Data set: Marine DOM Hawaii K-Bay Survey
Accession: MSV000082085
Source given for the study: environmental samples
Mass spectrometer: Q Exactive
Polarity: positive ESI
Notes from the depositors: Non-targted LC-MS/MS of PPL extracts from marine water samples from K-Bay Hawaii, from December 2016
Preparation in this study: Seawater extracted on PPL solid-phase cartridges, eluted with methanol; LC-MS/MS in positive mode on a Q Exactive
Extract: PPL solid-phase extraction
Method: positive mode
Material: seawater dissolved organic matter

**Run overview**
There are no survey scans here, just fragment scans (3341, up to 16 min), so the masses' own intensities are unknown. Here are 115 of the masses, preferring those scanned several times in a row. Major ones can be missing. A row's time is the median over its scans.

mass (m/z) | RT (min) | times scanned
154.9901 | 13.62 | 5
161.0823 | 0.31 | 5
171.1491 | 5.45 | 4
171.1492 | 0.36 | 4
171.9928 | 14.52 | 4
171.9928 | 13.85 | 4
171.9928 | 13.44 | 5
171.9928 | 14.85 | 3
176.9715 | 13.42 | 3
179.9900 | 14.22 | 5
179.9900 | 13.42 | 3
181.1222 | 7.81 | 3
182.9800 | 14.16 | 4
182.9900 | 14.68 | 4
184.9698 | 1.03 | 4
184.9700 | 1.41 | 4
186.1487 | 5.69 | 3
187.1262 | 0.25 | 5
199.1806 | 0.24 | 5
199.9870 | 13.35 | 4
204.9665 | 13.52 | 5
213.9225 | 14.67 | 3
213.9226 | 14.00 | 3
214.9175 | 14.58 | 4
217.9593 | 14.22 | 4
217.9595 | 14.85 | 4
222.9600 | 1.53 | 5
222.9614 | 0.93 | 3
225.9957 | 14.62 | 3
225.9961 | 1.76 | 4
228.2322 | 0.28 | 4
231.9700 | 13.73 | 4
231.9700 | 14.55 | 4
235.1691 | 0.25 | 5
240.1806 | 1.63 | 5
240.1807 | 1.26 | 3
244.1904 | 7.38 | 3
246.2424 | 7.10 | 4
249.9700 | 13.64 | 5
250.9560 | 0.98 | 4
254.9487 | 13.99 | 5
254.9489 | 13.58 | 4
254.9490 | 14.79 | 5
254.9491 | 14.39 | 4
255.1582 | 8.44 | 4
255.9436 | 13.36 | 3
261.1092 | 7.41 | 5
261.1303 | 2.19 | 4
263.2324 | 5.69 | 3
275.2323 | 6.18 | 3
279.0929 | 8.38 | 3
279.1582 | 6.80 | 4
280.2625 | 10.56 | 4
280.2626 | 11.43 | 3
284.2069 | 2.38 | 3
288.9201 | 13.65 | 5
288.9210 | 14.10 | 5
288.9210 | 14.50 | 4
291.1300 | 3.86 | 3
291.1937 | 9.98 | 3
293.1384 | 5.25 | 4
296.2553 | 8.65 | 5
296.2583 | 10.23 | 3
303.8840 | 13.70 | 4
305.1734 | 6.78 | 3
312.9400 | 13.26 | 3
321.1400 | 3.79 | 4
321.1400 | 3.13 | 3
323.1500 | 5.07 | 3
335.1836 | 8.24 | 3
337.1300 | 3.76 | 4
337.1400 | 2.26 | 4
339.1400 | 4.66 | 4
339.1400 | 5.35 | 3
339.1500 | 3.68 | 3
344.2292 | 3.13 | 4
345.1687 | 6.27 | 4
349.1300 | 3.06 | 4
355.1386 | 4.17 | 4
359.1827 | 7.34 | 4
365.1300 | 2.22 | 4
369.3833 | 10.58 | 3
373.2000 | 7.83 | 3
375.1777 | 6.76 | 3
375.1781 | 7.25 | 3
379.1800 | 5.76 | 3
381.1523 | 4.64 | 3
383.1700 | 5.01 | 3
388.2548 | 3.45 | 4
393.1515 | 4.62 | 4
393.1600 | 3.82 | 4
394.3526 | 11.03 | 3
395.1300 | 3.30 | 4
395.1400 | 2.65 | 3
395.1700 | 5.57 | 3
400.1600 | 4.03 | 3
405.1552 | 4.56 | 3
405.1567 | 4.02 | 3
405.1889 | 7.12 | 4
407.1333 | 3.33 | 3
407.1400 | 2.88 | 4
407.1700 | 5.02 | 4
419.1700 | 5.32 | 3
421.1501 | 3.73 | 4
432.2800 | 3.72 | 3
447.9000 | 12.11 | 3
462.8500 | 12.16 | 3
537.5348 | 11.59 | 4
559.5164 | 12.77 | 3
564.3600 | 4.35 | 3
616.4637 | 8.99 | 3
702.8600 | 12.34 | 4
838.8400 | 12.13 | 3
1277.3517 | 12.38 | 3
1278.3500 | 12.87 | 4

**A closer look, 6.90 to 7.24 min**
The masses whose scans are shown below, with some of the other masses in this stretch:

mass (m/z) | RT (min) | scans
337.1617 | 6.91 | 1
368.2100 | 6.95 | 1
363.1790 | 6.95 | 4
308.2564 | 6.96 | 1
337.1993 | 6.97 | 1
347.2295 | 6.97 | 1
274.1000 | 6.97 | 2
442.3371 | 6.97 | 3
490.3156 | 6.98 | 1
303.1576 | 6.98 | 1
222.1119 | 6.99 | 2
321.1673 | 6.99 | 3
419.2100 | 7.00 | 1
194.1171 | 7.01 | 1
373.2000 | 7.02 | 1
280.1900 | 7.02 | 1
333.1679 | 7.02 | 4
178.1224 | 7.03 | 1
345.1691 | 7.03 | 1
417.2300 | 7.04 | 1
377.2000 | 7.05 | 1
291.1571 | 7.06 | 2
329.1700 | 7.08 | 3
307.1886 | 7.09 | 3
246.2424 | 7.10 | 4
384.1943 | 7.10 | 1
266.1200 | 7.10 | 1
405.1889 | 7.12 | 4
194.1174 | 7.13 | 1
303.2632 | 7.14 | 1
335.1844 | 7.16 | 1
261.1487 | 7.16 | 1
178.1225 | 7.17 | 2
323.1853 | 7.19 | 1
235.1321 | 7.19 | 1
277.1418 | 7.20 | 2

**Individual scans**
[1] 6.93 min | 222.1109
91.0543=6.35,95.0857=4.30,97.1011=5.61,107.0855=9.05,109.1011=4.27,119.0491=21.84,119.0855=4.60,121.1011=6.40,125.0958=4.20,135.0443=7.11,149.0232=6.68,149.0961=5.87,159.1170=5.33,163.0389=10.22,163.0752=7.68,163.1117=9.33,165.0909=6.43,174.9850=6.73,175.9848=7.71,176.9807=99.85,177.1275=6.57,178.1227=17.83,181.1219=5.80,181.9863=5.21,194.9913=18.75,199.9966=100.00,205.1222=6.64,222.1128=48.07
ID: Ion formula probably C12H16NO3+. This scan alone may not settle the call. Much of the strong signal is not assigned to this ion.

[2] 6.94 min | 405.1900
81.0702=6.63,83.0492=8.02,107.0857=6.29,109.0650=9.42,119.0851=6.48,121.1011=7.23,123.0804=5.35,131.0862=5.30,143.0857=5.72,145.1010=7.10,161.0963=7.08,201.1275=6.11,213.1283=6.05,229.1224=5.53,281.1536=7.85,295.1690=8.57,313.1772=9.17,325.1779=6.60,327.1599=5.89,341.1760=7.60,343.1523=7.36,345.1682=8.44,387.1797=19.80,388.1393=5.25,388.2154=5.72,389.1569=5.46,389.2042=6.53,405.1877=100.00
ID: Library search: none. Formula: undetermined. Losses from the precursor: H2O to 387.1797, C2H4O2 to 345.1682, CH2O2 + H2O to 341.1760. Fragments with one fitting formula: 145.1010 C11H13+, 143.0857 C11H11+, 131.0862 C10H11+, 121.1011 C9H13+, 119.0851 C9H11+, 107.0857 C8H11+, 81.0702 C6H9+.

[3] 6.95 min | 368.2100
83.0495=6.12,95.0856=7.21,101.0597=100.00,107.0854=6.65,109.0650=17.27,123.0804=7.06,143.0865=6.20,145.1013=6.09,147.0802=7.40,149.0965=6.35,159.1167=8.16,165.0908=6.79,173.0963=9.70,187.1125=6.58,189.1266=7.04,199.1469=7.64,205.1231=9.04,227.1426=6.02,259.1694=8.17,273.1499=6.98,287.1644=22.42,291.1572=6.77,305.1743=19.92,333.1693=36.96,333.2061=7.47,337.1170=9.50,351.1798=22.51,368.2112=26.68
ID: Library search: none. Formula: undetermined. Fragments with one fitting formula: 159.1167 C12H15+, 145.1013 C11H13+, 143.0865 C11H11+, 107.0854 C8H11+, 95.0856 C7H11+.

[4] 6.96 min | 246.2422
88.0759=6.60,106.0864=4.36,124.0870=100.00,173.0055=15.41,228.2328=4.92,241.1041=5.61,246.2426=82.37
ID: The ion is C14H32NO2+.

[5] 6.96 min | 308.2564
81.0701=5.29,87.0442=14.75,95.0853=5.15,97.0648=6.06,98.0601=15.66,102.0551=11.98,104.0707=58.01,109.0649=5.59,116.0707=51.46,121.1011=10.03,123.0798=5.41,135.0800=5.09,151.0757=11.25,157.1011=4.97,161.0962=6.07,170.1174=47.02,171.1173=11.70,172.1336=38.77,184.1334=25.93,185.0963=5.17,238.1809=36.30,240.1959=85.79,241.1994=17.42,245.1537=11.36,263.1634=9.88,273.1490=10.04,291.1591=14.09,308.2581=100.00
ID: The ion is C19H34NO2+. (p = 1.00).
Peaks:
81.0701 C6H9+
87.0442 C4H7O2+
95.0853 C7H11+
97.0648 C6H9O+
98.0601 C5H8NO+
102.0551 C4H8NO2+
104.0707 C4H10NO2+
109.0649 C7H9O+
116.0707 C5H10NO2+
121.1011 C9H13+
123.0798 C8H11O+
135.0800 C9H11O+
151.0757 C9H11O2+
157.1011 C12H13+
161.0962 C11H13O+
170.1174 C9H16NO2+
172.1336 C9H18NO2+
184.1334 C10H18NO2+
238.1809 C14H24NO2+ loss of C5H10
240.1959 C14H26NO2+ loss of C5H8
308.2581 C19H34NO2+ (precursor)

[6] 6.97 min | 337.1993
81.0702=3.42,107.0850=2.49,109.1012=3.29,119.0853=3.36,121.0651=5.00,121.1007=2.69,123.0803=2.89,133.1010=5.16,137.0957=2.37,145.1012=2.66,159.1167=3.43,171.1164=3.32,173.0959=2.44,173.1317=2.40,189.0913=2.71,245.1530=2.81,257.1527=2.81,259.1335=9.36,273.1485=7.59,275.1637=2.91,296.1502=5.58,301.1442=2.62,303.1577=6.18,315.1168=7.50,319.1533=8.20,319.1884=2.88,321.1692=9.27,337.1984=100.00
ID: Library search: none. Formula: undetermined. Losses from the precursor: H2O to 319.1884. Fragments with one fitting formula: 171.1164 C13H15+, 159.1167 C12H15+, 145.1012 C11H13+, 133.1010 C10H13+, 121.1007 C9H13+, 119.0853 C9H11+, 109.1012 C8H13+, 107.0850 C8H11+, 81.0702 C6H9+.

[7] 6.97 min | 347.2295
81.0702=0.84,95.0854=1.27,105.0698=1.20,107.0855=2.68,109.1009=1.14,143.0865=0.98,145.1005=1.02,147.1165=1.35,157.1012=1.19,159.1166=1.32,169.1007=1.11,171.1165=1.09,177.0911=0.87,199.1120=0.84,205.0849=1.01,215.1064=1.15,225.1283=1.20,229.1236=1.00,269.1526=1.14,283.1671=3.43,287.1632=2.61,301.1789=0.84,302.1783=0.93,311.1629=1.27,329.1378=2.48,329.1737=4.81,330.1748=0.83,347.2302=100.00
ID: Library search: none. Formula: undetermined. Fragments with one fitting formula: 147.1165 C11H15+, 145.1005 C11H13+, 143.0865 C11H11+, 109.1009 C8H13+, 107.0855 C8H11+, 105.0698 C8H9+, 95.0854 C7H11+, 81.0702 C6H9+.

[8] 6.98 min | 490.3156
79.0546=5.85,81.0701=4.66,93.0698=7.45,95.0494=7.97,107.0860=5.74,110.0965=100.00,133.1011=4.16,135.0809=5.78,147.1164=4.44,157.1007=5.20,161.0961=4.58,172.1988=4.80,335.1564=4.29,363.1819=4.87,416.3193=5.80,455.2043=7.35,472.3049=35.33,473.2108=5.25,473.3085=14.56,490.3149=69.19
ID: The ion is C28H44NO6+. (p = 1.00).
Peaks:
79.0546 C6H7+
81.0701 C6H9+
93.0698 C7H9+
95.0494 C6H7O+
107.0860 C8H11+
110.0965 C7H12N+
133.1011 C10H13+
135.0809 C9H11O+
147.1164 C11H15+
157.1007 C12H13+
161.0961 C11H13O+
363.1819 C20H27O6+
472.3049 C28H42NO5+ loss of H2O
490.3149 C28H44NO6+ (precursor)
Structure candidates for C28H43NO6 [M+H]+, most likely first:
Borrelidin, CC1CC(C)CC(C)C(O)C(C#N)=CC=CCC(C2CCCC2C(=O)O)OC(=O)CC(O)C(C)C1: 14%
none of these: 86%

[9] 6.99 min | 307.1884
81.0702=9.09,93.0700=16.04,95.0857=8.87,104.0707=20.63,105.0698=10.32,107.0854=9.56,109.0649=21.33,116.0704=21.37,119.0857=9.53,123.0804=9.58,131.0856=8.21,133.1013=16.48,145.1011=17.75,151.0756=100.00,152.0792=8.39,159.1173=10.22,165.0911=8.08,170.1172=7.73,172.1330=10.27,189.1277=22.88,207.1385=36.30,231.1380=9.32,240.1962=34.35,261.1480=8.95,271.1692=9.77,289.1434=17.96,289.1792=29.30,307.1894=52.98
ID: The ion is C18H27O4+. (p = 1.00).
Peaks:
81.0702 C6H9+
93.0700 C7H9+
95.0857 C7H11+
105.0698 C8H9+
107.0854 C8H11+
109.0649 C7H9O+
119.0857 C9H11+
123.0804 C8H11O+
131.0856 C10H11+
133.1013 C10H13+
145.1011 C11H13+
151.0756 C9H11O2+
159.1173 C12H15+
165.0911 C10H13O2+
189.1277 C13H17O+
207.1385 C13H19O2+
231.1380 C15H19O2+ loss of C3H8O2
261.1480 C16H21O3+ loss of C2H6O
271.1692 C18H23O2+ loss of 2 H2O
289.1792 C18H25O3+ loss of H2O
307.1894 C18H27O4+ (precursor)

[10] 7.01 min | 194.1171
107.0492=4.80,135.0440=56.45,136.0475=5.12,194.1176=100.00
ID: The ion is C11H16NO2+. (p = 0.99).
Peaks:
107.0492 C7H7O+ loss of C4H9NO
135.0440 C8H7O2+ loss of C3H9N
194.1176 C11H16NO2+ (precursor)

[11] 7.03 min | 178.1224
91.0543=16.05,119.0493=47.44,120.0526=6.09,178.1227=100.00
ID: The ion is C11H16NO+. (p = 1.00).
Peaks:
91.0543 C7H7+ loss of C4H9NO
119.0493 C8H7O+ loss of C3H9N
178.1227 C11H16NO+ (precursor)

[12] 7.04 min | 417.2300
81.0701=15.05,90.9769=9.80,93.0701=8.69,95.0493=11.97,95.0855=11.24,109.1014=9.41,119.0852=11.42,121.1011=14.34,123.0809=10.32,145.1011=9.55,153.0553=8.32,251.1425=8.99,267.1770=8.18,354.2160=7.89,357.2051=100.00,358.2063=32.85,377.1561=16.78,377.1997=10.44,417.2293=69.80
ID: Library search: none. Formula: undetermined. Fragments with one fitting formula: 153.0553 C8H9O3+, 145.1011 C11H13+, 123.0809 C8H11O+, 121.1011 C9H13+, 119.0852 C9H11+, 109.1014 C8H13+, 95.0855 C7H11+, 93.0701 C7H9+, 81.0701 C6H9+.

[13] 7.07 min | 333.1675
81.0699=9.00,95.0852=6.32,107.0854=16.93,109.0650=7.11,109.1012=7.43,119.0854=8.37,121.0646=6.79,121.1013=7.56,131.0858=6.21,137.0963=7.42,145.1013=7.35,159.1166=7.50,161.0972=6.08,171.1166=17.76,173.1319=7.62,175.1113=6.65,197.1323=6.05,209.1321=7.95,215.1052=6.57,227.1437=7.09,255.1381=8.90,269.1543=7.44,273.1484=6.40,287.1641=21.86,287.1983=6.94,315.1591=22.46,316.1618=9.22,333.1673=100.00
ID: The ion is C19H25O5+. (p = 1.00).
Peaks:
81.0699 C6H9+
95.0852 C7H11+
107.0854 C8H11+
109.0650 C7H9O+
109.1012 C8H13+
119.0854 C9H11+
121.0646 C8H9O+
121.1013 C9H13+
131.0858 C10H11+
137.0963 C9H13O+
145.1013 C11H13+
159.1166 C12H15+
161.0972 C11H13O+
171.1166 C13H15+
173.1319 C13H17+
175.1113 C12H15O+
197.1323 C15H17+
209.1321 C16H17+
227.1437 C16H19O+
255.1381 C17H19O2+ loss of C2H6O3
269.1543 C18H21O2+ loss of CH2O2 + H2O
273.1484 C17H21O3+ loss of C2H4O2
287.1641 C18H23O3+ loss of CH2O2
315.1591 C19H23O4+ loss of H2O
333.1673 C19H25O5+ (precursor)

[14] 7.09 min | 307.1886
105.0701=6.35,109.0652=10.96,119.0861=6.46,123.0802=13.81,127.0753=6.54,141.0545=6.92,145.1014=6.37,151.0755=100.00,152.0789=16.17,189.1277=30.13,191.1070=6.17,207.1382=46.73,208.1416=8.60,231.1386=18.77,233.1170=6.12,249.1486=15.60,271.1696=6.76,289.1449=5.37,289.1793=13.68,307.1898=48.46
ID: The ion is C18H27O4+. (p = 1.00).
Peaks:
105.0701 C8H9+
109.0652 C7H9O+
119.0861 C9H11+
123.0802 C8H11O+
127.0753 C7H11O2+
141.0545 C7H9O3+
145.1014 C11H13+
151.0755 C9H11O2+
189.1277 C13H17O+
191.1070 C12H15O2+
207.1382 C13H19O2+
231.1386 C15H19O2+ loss of C3H8O2
233.1170 C14H17O3+ loss of C4H10O
249.1486 C15H21O3+ loss of C3H6O
271.1696 C18H23O2+ loss of 2 H2O
289.1793 C18H25O3+ loss of H2O
307.1898 C18H27O4+ (precursor)

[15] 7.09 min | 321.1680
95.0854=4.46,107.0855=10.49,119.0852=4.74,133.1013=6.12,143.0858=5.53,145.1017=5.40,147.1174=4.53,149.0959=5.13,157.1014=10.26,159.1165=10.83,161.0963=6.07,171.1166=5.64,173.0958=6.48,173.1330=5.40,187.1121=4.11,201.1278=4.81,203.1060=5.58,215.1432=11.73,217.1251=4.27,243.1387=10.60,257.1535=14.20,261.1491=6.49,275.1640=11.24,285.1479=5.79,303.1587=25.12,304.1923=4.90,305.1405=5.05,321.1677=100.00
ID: The ion is C18H25O5+. (p = 1.00).
Peaks:
95.0854 C7H11+
107.0855 C8H11+
119.0852 C9H11+
133.1013 C10H13+
143.0858 C11H11+
145.1017 C11H13+
147.1174 C11H15+
149.0959 C10H13O+
157.1014 C12H13+
159.1165 C12H15+
161.0963 C11H13O+
171.1166 C13H15+
173.0958 C12H13O+
173.1330 C13H17+
187.1121 C13H15O+
201.1278 C14H17O+
203.1060 C13H15O2+
215.1432 C15H19O+
243.1387 C16H19O2+ loss of C2H6O3
257.1535 C17H21O2+ loss of CH2O2 + H2O
261.1491 C16H21O3+ loss of C2H4O2
275.1640 C17H23O3+ loss of CH2O2
285.1479 C18H21O3+ loss of 2 H2O
303.1587 C18H23O4+ loss of H2O
305.1405 C17H21O5+ loss of CH4
321.1677 C18H25O5+ (precursor)

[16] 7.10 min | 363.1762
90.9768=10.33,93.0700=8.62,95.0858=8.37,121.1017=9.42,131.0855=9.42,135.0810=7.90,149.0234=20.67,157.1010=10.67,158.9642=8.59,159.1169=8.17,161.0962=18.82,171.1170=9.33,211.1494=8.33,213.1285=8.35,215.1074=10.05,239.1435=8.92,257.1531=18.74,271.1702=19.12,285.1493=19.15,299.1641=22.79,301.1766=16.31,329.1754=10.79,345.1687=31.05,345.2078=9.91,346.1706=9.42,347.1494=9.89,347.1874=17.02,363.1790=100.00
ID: Ion formula probably C18H28NaO6+. Another ion of the same compound would help confirm this. (p = 0.58).
Peaks:
93.0700 C7H9+
95.0858 C7H11+
121.1017 C9H13+
131.0855 C10H11+
135.0810 C9H11O+
149.0234 C8H5O3+
157.1010 C12H13+
159.1169 C12H15+
161.0962 C11H13O+
171.1170 C13H15+
211.1494 C16H19+
213.1285 C15H17O+
239.1435 C17H19O+
271.1702 C18H23O2+
285.1493 C18H21O3+
301.1766 C17H26NaO3+ loss of CH2O3
345.1687 C18H26NaO5+ loss of H2O
363.1790 C18H28NaO6+ (precursor)

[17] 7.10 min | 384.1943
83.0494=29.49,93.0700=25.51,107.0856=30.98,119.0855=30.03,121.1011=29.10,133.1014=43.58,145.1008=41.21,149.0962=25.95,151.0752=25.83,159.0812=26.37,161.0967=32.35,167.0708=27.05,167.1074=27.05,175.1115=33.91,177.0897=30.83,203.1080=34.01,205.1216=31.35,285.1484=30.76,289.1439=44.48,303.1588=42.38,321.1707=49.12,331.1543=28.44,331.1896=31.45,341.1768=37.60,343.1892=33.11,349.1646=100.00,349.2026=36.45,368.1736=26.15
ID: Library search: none. Formula: undetermined. Fragments with one fitting formula: 145.1008 C11H13+, 133.1014 C10H13+, 121.1011 C9H13+, 119.0855 C9H11+, 107.0856 C8H11+, 93.0700 C7H9+.

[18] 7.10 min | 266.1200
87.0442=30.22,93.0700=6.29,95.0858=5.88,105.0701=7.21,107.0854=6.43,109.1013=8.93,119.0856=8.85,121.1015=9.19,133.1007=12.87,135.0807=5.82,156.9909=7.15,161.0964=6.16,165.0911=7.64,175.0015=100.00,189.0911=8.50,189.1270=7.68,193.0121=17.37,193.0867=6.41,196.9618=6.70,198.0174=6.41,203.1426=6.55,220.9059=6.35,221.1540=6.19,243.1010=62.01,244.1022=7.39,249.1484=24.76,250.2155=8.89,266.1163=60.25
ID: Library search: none. Formula: undetermined. Fragments with one fitting formula: 133.1007 C10H13+, 121.1015 C9H13+, 119.0856 C9H11+, 109.1013 C8H13+, 107.0854 C8H11+, 105.0701 C8H9+, 95.0858 C7H11+, 93.0700 C7H9+, 87.0442 C4H7O2+.

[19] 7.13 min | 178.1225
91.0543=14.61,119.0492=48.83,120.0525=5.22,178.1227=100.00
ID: The ion is C11H16NO+. (p = 1.00).
Peaks:
91.0543 C7H7+ loss of C4H9NO
119.0492 C8H7O+ loss of C3H9N
178.1227 C11H16NO+ (precursor)

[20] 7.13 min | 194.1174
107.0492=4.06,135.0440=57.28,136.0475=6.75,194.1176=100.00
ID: The ion is C11H16NO2+. (p = 0.99).
Peaks:
107.0492 C7H7O+ loss of C4H9NO
135.0440 C8H7O2+ loss of C3H9N
194.1176 C11H16NO2+ (precursor)

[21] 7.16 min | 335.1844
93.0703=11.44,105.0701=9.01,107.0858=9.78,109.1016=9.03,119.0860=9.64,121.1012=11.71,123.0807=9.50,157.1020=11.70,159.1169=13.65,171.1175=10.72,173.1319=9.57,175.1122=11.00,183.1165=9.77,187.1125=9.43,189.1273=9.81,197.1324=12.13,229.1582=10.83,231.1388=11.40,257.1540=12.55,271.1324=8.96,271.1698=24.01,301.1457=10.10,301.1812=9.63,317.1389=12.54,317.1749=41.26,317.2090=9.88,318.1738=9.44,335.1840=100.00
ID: The ion is C19H27O5+. (p = 0.96).
Peaks:
93.0703 C7H9+
105.0701 C8H9+
107.0858 C8H11+
109.1016 C8H13+
119.0860 C9H11+
121.1012 C9H13+
123.0807 C8H11O+
157.1020 C12H13+
159.1169 C12H15+
171.1175 C13H15+
173.1319 C13H17+
175.1122 C12H15O+
183.1165 C14H15+
187.1125 C13H15O+
189.1273 C13H17O+
197.1324 C15H17+
229.1582 C16H21O+
231.1388 C15H19O2+
257.1540 C17H21O2+ loss of C2H6O3
271.1324 C17H19O3+
271.1698 C18H23O2+ loss of CH2O2 + H2O
301.1457 C18H21O4+
317.1749 C19H25O4+ loss of H2O
335.1840 C19H27O5+ (precursor)

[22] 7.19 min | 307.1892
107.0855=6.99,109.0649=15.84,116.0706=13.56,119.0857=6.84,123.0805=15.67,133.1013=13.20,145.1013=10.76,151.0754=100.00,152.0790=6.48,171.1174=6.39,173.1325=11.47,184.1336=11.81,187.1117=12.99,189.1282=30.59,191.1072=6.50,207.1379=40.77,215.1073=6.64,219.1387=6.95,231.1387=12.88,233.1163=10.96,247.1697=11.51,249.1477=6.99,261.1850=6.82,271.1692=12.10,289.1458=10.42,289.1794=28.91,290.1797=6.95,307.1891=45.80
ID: The ion is C18H27O4+. (p = 1.00).
Peaks:
107.0855 C8H11+
109.0649 C7H9O+
119.0857 C9H11+
123.0805 C8H11O+
133.1013 C10H13+
145.1013 C11H13+
151.0754 C9H11O2+
171.1174 C13H15+
173.1325 C13H17+
187.1117 C13H15O+
189.1282 C13H17O+
191.1072 C12H15O2+
207.1379 C13H19O2+
219.1387 C14H19O2+ loss of C4H8O2
231.1387 C15H19O2+ loss of C3H8O2
233.1163 C14H17O3+ loss of C4H10O
247.1697 C16H23O2+ loss of C2H4O2
249.1477 C15H21O3+ loss of C3H6O
261.1850 C17H25O2+ loss of CH2O2
271.1692 C18H23O2+ loss of 2 H2O
289.1794 C18H25O3+ loss of H2O
307.1891 C18H27O4+ (precursor)

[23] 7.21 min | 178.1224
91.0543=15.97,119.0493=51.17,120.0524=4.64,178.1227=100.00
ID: The ion is C11H16NO+. (p = 1.00).
Peaks:
91.0543 C7H7+ loss of C4H9NO
119.0493 C8H7O+ loss of C3H9N
178.1227 C11H16NO+ (precursor)

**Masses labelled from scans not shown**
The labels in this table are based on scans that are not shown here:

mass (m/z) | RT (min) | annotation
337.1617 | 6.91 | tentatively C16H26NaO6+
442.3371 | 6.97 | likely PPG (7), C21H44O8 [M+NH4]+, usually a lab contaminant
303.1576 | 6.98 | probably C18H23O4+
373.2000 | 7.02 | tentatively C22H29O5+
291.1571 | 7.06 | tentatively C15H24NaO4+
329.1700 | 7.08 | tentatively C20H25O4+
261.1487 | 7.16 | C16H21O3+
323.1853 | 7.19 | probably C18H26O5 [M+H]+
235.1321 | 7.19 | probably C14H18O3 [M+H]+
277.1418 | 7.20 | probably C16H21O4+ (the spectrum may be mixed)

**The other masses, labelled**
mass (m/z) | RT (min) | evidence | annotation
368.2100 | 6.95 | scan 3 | unknown
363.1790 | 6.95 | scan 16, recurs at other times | tentatively C18H28NaO6+ (perhaps background, or a peak's tail)
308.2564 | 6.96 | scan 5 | C19H34NO2+
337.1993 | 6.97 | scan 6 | unknown
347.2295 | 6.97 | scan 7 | unknown
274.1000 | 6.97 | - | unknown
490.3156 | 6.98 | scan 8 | C28H44NO6+
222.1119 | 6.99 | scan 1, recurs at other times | tentatively C12H16NO3+ (the spectrum may be mixed) (perhaps background, or a peak's tail)
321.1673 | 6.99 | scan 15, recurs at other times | C18H25O5+ (perhaps background, or a peak's tail)
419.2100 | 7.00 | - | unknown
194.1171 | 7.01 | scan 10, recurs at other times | C11H16NO2+ (perhaps background, or a peak's tail)
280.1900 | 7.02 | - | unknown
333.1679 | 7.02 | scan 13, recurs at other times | C19H25O5+ (perhaps background, or a peak's tail)
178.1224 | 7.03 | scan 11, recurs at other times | C11H16NO+ (perhaps background, or a peak's tail)
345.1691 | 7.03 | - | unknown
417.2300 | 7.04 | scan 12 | unknown
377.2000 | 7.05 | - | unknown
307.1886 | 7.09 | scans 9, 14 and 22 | C18H27O4+
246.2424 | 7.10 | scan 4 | probably C14H32NO2+
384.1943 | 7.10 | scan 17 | unknown
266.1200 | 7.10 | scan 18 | unknown
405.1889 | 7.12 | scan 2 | unknown
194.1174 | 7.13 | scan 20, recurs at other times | C11H16NO2+ (perhaps background, or a peak's tail)
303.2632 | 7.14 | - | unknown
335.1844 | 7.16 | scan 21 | C19H27O5+
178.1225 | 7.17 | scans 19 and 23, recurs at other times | C11H16NO+ (perhaps background, or a peak's tail)